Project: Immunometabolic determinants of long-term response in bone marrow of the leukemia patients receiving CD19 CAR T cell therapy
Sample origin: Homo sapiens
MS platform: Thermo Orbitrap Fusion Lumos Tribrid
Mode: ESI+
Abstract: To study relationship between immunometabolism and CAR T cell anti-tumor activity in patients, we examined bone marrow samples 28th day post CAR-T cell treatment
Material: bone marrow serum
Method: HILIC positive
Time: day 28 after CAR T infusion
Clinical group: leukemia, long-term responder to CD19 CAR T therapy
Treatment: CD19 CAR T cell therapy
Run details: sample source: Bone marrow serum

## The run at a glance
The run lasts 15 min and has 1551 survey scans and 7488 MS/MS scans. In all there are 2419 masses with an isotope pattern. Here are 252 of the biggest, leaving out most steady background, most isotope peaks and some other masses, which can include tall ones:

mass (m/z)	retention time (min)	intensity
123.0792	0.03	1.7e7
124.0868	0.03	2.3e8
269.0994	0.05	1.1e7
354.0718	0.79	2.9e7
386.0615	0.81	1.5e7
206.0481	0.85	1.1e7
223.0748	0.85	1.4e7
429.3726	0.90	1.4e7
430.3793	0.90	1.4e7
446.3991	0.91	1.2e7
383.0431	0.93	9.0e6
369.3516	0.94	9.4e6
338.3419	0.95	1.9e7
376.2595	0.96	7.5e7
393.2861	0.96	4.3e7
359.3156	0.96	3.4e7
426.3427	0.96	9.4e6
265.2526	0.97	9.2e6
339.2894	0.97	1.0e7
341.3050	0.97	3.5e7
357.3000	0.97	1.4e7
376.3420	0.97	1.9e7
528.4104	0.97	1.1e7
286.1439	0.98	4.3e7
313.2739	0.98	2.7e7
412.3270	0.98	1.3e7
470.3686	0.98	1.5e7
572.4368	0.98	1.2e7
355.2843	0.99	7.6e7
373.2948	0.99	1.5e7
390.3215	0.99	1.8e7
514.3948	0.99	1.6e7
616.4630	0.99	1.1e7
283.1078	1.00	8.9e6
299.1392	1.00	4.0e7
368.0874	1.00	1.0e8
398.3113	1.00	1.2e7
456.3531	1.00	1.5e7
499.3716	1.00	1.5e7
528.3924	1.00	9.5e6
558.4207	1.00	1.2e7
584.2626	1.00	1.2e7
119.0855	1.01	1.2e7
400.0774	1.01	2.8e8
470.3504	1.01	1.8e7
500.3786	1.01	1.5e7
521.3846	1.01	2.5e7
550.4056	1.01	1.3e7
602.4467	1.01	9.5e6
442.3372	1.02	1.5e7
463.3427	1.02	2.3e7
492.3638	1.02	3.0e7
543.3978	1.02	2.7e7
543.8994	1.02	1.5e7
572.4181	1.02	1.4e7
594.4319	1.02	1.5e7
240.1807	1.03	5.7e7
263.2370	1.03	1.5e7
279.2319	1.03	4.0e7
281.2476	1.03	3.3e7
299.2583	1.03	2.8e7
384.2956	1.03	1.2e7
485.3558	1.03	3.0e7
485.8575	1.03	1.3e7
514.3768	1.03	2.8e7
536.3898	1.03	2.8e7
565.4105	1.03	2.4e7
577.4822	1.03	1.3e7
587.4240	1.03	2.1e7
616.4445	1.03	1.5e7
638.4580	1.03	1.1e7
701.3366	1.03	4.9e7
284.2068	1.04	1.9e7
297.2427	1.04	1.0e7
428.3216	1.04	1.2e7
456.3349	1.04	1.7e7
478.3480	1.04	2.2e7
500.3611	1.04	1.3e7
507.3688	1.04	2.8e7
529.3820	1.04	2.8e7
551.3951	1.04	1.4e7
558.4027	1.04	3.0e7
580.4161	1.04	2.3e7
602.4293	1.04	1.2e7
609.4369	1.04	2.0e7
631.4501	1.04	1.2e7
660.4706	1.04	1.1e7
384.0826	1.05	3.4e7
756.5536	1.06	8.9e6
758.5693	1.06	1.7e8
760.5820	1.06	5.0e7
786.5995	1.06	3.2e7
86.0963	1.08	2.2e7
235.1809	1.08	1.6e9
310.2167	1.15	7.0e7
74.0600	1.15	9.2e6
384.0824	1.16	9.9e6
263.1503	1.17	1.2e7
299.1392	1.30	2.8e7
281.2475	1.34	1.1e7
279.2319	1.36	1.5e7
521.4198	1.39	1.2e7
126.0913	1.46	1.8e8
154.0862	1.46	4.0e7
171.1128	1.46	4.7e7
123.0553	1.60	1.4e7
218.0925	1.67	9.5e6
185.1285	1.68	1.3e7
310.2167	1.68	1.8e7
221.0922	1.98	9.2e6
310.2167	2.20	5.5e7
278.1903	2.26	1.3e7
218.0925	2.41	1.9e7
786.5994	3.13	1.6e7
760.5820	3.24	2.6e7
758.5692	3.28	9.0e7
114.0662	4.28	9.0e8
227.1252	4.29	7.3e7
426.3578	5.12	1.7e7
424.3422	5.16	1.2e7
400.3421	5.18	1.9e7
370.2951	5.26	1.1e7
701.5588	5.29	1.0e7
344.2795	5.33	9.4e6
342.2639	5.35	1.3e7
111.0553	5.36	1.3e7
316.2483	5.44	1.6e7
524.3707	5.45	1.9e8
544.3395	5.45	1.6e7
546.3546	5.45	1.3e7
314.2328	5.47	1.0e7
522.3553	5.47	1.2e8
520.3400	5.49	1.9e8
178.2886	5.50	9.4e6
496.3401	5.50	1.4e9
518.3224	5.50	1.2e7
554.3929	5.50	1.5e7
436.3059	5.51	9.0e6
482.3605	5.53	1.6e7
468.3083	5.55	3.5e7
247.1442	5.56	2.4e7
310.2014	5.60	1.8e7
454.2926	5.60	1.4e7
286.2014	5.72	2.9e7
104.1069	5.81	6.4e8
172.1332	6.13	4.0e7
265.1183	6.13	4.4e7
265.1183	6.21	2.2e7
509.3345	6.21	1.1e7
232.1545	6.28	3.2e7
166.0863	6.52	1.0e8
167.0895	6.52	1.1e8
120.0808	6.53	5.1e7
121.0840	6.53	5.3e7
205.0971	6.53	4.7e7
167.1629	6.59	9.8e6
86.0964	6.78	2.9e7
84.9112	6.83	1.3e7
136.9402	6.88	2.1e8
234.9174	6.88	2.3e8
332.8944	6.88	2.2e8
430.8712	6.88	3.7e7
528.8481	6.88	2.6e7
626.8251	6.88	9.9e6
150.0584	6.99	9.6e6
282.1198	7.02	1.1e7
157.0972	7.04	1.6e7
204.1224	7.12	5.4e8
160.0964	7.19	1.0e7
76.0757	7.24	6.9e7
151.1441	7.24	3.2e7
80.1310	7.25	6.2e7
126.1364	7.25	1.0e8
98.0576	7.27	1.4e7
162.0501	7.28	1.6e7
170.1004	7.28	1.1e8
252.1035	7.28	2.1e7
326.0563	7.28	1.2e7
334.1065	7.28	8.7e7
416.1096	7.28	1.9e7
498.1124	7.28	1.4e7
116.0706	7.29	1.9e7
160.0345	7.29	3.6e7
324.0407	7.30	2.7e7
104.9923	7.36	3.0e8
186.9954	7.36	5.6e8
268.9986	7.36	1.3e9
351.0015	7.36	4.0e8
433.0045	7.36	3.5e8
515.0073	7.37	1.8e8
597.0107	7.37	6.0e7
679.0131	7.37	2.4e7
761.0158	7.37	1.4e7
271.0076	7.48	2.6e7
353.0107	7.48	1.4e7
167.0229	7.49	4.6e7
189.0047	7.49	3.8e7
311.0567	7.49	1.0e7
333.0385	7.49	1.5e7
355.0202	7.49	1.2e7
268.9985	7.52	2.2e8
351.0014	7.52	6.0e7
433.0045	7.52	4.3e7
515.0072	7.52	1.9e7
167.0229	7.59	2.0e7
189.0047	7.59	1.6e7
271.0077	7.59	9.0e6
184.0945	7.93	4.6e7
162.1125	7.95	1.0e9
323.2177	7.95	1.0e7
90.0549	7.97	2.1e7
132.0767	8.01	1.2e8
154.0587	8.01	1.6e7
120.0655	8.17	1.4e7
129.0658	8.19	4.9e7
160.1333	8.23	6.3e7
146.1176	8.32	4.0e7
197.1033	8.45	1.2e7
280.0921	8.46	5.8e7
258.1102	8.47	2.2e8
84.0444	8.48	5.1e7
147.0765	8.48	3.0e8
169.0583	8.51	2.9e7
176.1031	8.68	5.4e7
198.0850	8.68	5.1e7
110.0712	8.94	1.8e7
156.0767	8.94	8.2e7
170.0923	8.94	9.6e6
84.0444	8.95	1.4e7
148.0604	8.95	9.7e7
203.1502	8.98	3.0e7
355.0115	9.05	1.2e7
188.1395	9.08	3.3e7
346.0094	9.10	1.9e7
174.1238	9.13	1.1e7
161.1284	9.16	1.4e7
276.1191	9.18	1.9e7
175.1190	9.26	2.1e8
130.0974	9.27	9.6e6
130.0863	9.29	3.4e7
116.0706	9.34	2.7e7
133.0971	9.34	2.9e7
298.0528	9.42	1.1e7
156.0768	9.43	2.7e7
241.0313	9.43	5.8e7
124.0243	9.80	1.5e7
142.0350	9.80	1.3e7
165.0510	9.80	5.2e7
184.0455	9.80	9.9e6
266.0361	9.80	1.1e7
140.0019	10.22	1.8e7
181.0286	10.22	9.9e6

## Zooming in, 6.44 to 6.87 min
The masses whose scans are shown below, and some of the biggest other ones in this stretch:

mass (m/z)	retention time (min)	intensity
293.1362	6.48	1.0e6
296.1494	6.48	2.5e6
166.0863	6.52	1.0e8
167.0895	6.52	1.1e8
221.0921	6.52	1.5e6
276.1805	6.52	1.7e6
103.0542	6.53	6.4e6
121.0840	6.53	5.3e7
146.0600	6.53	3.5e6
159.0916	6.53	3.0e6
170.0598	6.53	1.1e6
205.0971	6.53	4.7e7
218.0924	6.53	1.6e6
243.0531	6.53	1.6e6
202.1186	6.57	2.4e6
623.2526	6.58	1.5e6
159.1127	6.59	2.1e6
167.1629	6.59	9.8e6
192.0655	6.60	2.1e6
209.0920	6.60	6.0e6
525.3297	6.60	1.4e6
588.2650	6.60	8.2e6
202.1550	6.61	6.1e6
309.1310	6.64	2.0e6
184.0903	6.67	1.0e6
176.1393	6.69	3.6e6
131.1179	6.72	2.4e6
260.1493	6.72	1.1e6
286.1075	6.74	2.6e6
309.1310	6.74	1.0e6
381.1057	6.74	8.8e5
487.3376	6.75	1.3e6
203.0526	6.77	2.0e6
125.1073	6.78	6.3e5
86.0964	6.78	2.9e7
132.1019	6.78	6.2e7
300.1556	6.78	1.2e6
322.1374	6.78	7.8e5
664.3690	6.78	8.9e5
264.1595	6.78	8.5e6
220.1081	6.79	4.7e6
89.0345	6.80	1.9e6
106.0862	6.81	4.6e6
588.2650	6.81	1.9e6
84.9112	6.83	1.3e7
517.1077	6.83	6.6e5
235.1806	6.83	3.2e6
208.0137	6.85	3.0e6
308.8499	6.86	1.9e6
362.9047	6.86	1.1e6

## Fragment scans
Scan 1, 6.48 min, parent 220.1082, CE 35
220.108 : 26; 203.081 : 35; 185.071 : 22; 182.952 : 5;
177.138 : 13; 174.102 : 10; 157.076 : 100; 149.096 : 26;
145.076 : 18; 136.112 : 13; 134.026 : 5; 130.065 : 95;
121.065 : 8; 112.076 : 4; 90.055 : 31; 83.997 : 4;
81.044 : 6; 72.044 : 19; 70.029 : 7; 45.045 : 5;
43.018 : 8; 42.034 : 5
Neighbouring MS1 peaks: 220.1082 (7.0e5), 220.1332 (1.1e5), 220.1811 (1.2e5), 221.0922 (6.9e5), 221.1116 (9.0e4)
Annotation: Ion C11H14N3O2+, likely [M+H]+ of C11H13N3O2; structure open. (p = 0.96).
Assigned peaks: 220.108 precursor; 203.081 C11H11N2O2+; 185.071 C11H9N2O+; 174.102 C10H12N3+; 157.076 C10H9N2+; 149.096 C10H13O+; 145.076 C9H9N2+; 136.112 C9H14N+; 130.065 C9H8N+; 121.065 C8H9O+; 112.076 C6H10NO+; 90.055 C3H8NO2+; 81.044 C4H5N2+; 72.044 C3H6NO+; 70.029 C3H4NO+; 43.018 C2H3O+; 42.034 C2H4N+

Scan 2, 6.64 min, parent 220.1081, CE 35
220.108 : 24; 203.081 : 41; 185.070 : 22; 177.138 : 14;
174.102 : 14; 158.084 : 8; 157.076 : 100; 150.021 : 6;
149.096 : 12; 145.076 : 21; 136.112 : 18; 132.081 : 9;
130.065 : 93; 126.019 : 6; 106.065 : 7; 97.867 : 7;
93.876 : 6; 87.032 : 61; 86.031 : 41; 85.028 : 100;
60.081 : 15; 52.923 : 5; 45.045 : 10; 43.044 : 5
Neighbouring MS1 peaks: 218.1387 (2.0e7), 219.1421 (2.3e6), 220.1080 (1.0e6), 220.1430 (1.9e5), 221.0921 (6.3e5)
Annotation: Ion C11H14N3O2+, likely [M+H]+ of C11H13N3O2; structure open. (p = 0.96).
Assigned peaks: 220.108 precursor; 203.081 C11H11N2O2+; 185.070 C11H9N2O+; 174.102 C10H12N3+; 157.076 C10H9N2+; 149.096 C10H13O+; 145.076 C9H9N2+; 136.112 C9H14N+; 132.081 C9H10N+; 130.065 C9H8N+; 106.065 C7H8N+; 85.028 C4H5O2+; 60.081 C3H10N+
Structure candidates for C11H13N3O2 [M+H]+, most likely first: 4-amino-tryptophan, Nc1cccc2[nH]cc(CC(N)C(=O)O)c12 (0.07); NC(=O)C1CC2(O)c3ccccc3NC2N1 (0.04); O=C(O)C1NNC2c3cccnc3CCC12 (0.04); other (0.85)

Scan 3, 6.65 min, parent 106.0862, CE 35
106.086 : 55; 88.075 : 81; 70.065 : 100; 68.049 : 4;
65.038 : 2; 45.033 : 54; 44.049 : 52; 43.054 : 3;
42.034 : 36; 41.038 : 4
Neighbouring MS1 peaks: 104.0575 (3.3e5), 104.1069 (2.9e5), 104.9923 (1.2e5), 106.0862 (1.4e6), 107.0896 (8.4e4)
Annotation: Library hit: Diethanolamine; C4H11NO2; [M+H]+; C(O)CNCCO.
Assigned peaks: 106.086 precursor; 88.075 C4H10NO+; 70.065 C4H8N+; 45.033 C2H5O+; 44.049 C2H6N+; 43.054 C3H7+; 42.034 C2H4N+; 41.038 C3H5+

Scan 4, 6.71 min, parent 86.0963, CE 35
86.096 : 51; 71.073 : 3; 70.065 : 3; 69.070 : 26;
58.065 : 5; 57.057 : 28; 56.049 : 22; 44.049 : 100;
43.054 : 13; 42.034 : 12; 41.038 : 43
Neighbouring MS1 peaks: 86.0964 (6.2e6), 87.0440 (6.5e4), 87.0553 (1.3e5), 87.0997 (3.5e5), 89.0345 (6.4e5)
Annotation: The ion is C5H12N+. May be an in-source fragment. (p = 1.00).
Assigned peaks: 86.096 precursor; 69.070 C5H9+; 58.065 C3H8N+; 56.049 C3H6N+; 44.049 C2H6N+; 43.054 C3H7+; 42.034 C2H4N+; 41.038 C3H5+

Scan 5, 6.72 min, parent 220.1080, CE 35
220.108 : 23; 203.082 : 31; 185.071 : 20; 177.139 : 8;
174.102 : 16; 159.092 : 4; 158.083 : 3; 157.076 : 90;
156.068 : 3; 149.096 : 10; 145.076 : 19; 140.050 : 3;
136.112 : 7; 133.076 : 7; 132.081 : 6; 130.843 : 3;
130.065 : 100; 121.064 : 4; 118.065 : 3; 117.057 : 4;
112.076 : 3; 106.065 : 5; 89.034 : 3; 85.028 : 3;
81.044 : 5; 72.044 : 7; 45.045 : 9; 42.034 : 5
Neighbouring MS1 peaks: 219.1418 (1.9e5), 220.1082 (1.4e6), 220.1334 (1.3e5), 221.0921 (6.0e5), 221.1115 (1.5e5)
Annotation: Ion C11H14N3O2+, likely [M+H]+ of C11H13N3O2; structure open. (p = 0.96).
Assigned peaks: 220.108 precursor; 203.082 C11H11N2O2+; 185.071 C11H9N2O+; 174.102 C10H12N3+; 159.092 C10H11N2+; 157.076 C10H9N2+; 149.096 C10H13O+; 145.076 C9H9N2+; 136.112 C9H14N+; 133.076 C8H9N2+; 132.081 C9H10N+; 130.065 C9H8N+; 121.064 C8H9O+; 106.065 C7H8N+; 81.044 C4H5N2+; 72.044 C3H6NO+; 42.034 C2H4N+

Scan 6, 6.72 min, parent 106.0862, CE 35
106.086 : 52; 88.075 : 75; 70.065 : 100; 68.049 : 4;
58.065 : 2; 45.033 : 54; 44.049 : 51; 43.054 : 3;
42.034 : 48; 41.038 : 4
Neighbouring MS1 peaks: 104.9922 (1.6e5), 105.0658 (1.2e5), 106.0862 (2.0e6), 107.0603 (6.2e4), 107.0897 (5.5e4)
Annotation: Level 2: Diethanolamine | C4H11NO2 | [M+H]+ | OCCNCCO. (Organic nitrogen compounds / Organonitrogen compounds).
Assigned peaks: 106.086 precursor; 88.075 C4H10NO+; 70.065 C4H8N+; 45.033 C2H5O+; 44.049 C2H6N+; 43.054 C3H7+; 42.034 C2H4N+; 41.038 C3H5+

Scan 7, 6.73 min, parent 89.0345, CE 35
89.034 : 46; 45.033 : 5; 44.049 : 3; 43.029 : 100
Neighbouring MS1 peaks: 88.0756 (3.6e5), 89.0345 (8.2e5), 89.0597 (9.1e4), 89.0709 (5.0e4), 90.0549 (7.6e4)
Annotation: Ion C2H5N2O2+, likely [M+H]+ of C2H4N2O2; structure open. (p = 0.99) Likely class: Carboxylic acids and derivatives.

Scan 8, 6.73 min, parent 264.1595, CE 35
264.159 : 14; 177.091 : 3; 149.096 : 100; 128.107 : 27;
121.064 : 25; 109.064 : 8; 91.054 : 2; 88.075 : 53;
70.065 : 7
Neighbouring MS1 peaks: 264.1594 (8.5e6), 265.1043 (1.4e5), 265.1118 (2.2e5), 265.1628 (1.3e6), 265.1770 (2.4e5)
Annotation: The ion is C15H22NO3+. (p = 1.00). Likely class: Organooxygen compounds.
Assigned peaks: 264.159 precursor; 149.096 C10H13O+; 128.107 C7H14NO+; 121.064 C8H9O+; 109.064 C7H9O+; 88.075 C4H10NO+; 70.065 C4H8N+

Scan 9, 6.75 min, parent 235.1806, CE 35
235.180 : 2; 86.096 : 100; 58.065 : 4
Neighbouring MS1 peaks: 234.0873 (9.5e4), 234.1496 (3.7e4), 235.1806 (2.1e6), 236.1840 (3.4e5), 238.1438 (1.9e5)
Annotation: Ion C14H23N2O+, likely [M+H]+ of C14H22N2O; structure open. (p = 0.99).
Assigned peaks: 235.180 precursor; 86.096 C5H12N+; 58.065 C3H8N+

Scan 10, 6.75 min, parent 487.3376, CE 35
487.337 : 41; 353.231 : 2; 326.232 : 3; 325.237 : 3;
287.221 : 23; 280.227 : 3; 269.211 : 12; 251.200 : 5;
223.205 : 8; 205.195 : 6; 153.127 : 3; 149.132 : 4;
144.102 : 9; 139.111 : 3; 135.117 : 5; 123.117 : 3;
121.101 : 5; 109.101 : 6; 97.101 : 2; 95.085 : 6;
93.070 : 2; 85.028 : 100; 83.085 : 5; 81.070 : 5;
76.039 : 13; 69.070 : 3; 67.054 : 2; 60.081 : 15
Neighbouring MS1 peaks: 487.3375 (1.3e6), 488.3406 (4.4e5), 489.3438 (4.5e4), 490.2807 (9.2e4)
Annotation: Tentative composition C25H47N2O7+. (p = 0.75).
Assigned peaks: 487.337 precursor; 287.221 C16H31O4+; 269.211 C16H29O3+; 251.200 C16H27O2+; 223.205 C15H27O+; 205.195 C15H25+; 144.102 C7H14NO2+; 135.117 C10H15+; 121.101 C9H13+; 109.101 C8H13+; 95.085 C7H11+; 85.028 C4H5O2+; 83.085 C6H11+; 81.070 C6H9+; 76.039 C2H6NO2+; 60.081 C3H10N+

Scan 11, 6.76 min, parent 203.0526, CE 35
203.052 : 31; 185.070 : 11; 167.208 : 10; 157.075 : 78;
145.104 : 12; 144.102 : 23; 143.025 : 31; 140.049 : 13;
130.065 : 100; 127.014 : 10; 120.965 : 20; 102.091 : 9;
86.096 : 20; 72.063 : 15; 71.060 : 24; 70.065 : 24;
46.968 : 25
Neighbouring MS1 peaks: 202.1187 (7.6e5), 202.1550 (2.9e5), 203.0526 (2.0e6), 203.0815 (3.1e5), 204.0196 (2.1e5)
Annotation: Fragments with one fitting formula: 130.065 C9H8N+, 71.060 C3H7N2+. Commonly read as 130.065 (indole methylene), though other structures fit.

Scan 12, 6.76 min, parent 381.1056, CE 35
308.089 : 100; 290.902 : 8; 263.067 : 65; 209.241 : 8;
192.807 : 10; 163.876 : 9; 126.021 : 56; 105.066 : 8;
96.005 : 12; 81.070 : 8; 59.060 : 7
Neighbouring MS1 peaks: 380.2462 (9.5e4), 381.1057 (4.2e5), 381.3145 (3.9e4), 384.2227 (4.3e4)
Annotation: Fragments with one fitting formula: 81.070 C6H9+, 59.060 C2H7N2+.

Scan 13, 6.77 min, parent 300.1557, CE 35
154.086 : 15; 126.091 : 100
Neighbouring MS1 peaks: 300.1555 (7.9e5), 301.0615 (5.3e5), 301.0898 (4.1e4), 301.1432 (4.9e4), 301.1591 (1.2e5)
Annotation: Tentative composition C13H22N3O5+. (p = 0.61).
Assigned peaks: 154.086 C8H12NO2+; 126.091 C7H12NO+
Structure candidates for C13H21N3O5 [M+H]+, most likely first: CCC(C(=O)NC(CCC(N)=O)C(=O)O)N1CCCC1=O (in silico) (0.13); other (0.87)

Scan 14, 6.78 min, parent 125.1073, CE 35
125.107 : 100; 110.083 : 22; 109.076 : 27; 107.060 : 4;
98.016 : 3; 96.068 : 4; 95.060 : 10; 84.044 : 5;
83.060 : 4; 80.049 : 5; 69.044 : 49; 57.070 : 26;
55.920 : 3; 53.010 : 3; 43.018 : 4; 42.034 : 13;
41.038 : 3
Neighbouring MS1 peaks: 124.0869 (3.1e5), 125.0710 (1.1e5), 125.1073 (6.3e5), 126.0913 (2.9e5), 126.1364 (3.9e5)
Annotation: The ion is C7H13N2+. (p = 1.00). Likely class: Azoles.
Assigned peaks: 125.107 precursor; 109.076 C6H9N2+; 95.060 C5H7N2+; 83.060 C4H7N2+; 80.049 C5H6N+; 69.044 C3H5N2+; 57.070 C4H9+; 42.034 C2H4N+; 41.038 C3H5+

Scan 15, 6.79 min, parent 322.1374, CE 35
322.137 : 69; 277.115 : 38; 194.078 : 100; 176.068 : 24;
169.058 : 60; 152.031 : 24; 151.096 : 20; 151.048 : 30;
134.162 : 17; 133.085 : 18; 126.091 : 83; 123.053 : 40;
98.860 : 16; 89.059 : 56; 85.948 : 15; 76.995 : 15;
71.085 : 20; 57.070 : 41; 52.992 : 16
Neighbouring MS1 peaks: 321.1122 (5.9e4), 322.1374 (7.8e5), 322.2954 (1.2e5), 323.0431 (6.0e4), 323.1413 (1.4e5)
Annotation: Tentative composition C13H21N3NaO5+. (p = 0.70).
Assigned peaks: 322.137 precursor; 277.115 C12H18N2NaO4+; 194.078 C8H13NNaO3+; 176.068 C8H11NNaO2+; 169.058 C5H10N2NaO3+; 152.031 C5H7NNaO3+; 151.096 C6H15O4+; 151.048 C5H8N2NaO2+; 133.085 C6H13O3+; 126.091 C7H12NO+; 123.053 C4H8N2NaO+; 89.059 C4H9O2+; 71.085 C5H11+; 57.070 C4H9+

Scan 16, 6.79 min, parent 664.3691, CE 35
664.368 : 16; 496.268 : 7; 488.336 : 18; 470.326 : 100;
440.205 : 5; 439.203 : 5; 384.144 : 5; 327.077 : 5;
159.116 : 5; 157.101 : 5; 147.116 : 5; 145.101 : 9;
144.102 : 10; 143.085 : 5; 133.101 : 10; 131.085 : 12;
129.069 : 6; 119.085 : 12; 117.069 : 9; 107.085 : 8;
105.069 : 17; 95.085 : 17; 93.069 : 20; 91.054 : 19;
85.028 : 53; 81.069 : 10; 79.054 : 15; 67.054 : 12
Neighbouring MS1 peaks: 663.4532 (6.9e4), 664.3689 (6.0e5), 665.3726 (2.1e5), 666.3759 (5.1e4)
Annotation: Tentative composition C35H54NO11+. (p = 0.59).
Assigned peaks: 664.368 precursor; 488.336 C29H46NO5+; 470.326 C29H44NO4+; 159.116 C12H15+; 157.101 C12H13+; 147.116 C11H15+; 145.101 C11H13+; 144.102 C7H14NO2+; 143.085 C11H11+; 133.101 C10H13+; 131.085 C10H11+; 129.069 C10H9+; 119.085 C9H11+; 117.069 C9H9+; 107.085 C8H11+; 105.069 C8H9+; 95.085 C7H11+; 93.069 C7H9+; 91.054 C7H7+; 85.028 C4H5O2+; 81.069 C6H9+; 79.054 C6H7+; 67.054 C5H7+

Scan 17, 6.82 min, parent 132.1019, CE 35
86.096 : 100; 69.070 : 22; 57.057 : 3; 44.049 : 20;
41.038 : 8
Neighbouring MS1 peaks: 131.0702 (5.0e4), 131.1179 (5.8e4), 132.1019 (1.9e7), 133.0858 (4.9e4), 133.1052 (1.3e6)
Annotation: The ion is C6H14NO2+. (p = 1.00). Likely class: Carboxylic acids and derivatives.
Assigned peaks: 86.096 C5H12N+; 69.070 C5H9+; 44.049 C2H6N+; 41.038 C3H5+

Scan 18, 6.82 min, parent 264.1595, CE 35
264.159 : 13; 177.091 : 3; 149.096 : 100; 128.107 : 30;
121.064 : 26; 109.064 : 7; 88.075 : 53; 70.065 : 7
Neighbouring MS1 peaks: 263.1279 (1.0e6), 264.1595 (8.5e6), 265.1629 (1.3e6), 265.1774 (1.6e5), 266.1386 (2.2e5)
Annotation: The ion is C15H22NO3+. (p = 1.00). Likely class: Organooxygen compounds.
Assigned peaks: 264.159 precursor; 149.096 C10H13O+; 128.107 C7H14NO+; 121.064 C8H9O+; 109.064 C7H9O+; 88.075 C4H10NO+; 70.065 C4H8N+

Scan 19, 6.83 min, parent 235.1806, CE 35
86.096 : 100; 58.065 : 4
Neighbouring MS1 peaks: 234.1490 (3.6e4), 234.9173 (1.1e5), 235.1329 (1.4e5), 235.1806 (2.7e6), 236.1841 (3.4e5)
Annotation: Ion C14H23N2O+, likely [M+H]+ of C14H22N2O; structure open. (p = 0.95).
Assigned peaks: 86.096 C5H12N+

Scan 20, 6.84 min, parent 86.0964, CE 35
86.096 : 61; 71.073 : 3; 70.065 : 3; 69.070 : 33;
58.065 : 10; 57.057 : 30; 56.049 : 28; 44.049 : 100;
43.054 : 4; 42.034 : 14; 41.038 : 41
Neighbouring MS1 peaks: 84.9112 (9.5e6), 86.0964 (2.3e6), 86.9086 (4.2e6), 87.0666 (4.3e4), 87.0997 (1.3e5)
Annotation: Comes out with scan 17, whose fragments include this mass, so it may be a piece broken off in the ion source. From this scan alone: The ion is C5H12N+. May be an in-source fragment. (p = 1.00).
Assigned peaks: 86.096 precursor; 69.070 C5H9+; 58.065 C3H8N+; 56.049 C3H6N+; 44.049 C2H6N+; 43.054 C3H7+; 42.034 C2H4N+; 41.038 C3H5+

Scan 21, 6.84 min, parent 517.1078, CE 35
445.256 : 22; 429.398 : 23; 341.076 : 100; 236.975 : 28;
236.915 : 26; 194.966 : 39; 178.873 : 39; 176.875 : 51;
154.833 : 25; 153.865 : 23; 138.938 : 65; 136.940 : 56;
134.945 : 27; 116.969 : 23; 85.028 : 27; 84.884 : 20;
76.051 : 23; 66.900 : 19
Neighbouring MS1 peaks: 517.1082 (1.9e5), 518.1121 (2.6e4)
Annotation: Tentative composition C21H27KNaO11+. Another ion of the same compound would help confirm this. Much of the strong signal is not assigned to this ion.

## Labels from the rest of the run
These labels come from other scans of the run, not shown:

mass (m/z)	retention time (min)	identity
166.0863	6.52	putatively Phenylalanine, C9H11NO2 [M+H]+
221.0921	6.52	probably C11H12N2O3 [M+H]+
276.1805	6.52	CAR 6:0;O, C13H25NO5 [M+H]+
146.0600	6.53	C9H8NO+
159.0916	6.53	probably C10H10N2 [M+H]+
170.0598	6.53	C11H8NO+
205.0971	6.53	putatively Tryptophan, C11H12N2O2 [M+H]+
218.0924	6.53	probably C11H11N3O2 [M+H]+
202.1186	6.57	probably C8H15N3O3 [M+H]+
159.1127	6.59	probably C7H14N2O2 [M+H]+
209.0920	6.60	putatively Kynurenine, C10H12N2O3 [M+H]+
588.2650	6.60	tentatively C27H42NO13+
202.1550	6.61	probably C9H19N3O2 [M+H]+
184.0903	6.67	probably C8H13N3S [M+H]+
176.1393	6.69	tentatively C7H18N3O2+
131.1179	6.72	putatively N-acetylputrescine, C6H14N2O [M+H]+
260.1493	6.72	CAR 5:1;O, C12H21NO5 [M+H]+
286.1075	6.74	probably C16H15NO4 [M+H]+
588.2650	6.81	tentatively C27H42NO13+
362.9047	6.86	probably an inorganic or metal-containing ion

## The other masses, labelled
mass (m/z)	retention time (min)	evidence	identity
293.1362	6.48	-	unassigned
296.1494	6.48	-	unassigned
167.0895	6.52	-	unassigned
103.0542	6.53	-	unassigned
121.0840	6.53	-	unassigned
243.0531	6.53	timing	probably [M+K]+ of the molecule that gives 205.0971 (putatively Tryptophan)
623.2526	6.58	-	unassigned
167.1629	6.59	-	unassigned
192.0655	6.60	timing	probably [M+H-NH3]+ of the molecule that gives 209.0920 (putatively Kynurenine)
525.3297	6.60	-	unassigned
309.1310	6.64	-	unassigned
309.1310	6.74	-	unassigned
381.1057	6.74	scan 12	unassigned
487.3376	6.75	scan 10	tentatively C25H47N2O7+
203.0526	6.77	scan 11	unassigned
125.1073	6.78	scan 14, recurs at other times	C7H13N2+ (perhaps background, or a peak's tail)
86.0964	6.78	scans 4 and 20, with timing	C5H12N+, probably an in-source fragment of the molecule that gives 132.1019 (C6H14NO2+)
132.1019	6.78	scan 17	C6H14NO2+
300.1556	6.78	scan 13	tentatively C13H22N3O5+
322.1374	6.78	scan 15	tentatively C13H21N3NaO5+
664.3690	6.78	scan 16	tentatively C35H54NO11+
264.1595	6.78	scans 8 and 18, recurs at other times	C15H22NO3+ (perhaps background, or a peak's tail)
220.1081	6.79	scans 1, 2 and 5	probably C11H13N3O2 [M+H]+
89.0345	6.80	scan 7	probably C2H4N2O2 [M+H]+
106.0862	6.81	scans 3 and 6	putatively Diethanolamine, C4H11NO2 [M+H]+, usually a lab contaminant
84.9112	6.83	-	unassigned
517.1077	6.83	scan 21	tentatively C21H27KNaO11+ (the spectrum may be mixed)
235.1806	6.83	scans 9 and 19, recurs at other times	probably C14H22N2O [M+H]+ (perhaps background, or a peak's tail)
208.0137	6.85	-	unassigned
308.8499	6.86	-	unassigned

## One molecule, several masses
- At 6.53 min, 2 masses probably come from one molecule, putatively Tryptophan (C11H12N2O2): 205.0971 [M+H]+ and 243.0531 [M+K]+.
- At 6.60 min, 2 masses probably come from one molecule, putatively Kynurenine (C10H12N2O3): 209.0920 [M+H]+ and 192.0655 [M+H-NH3]+.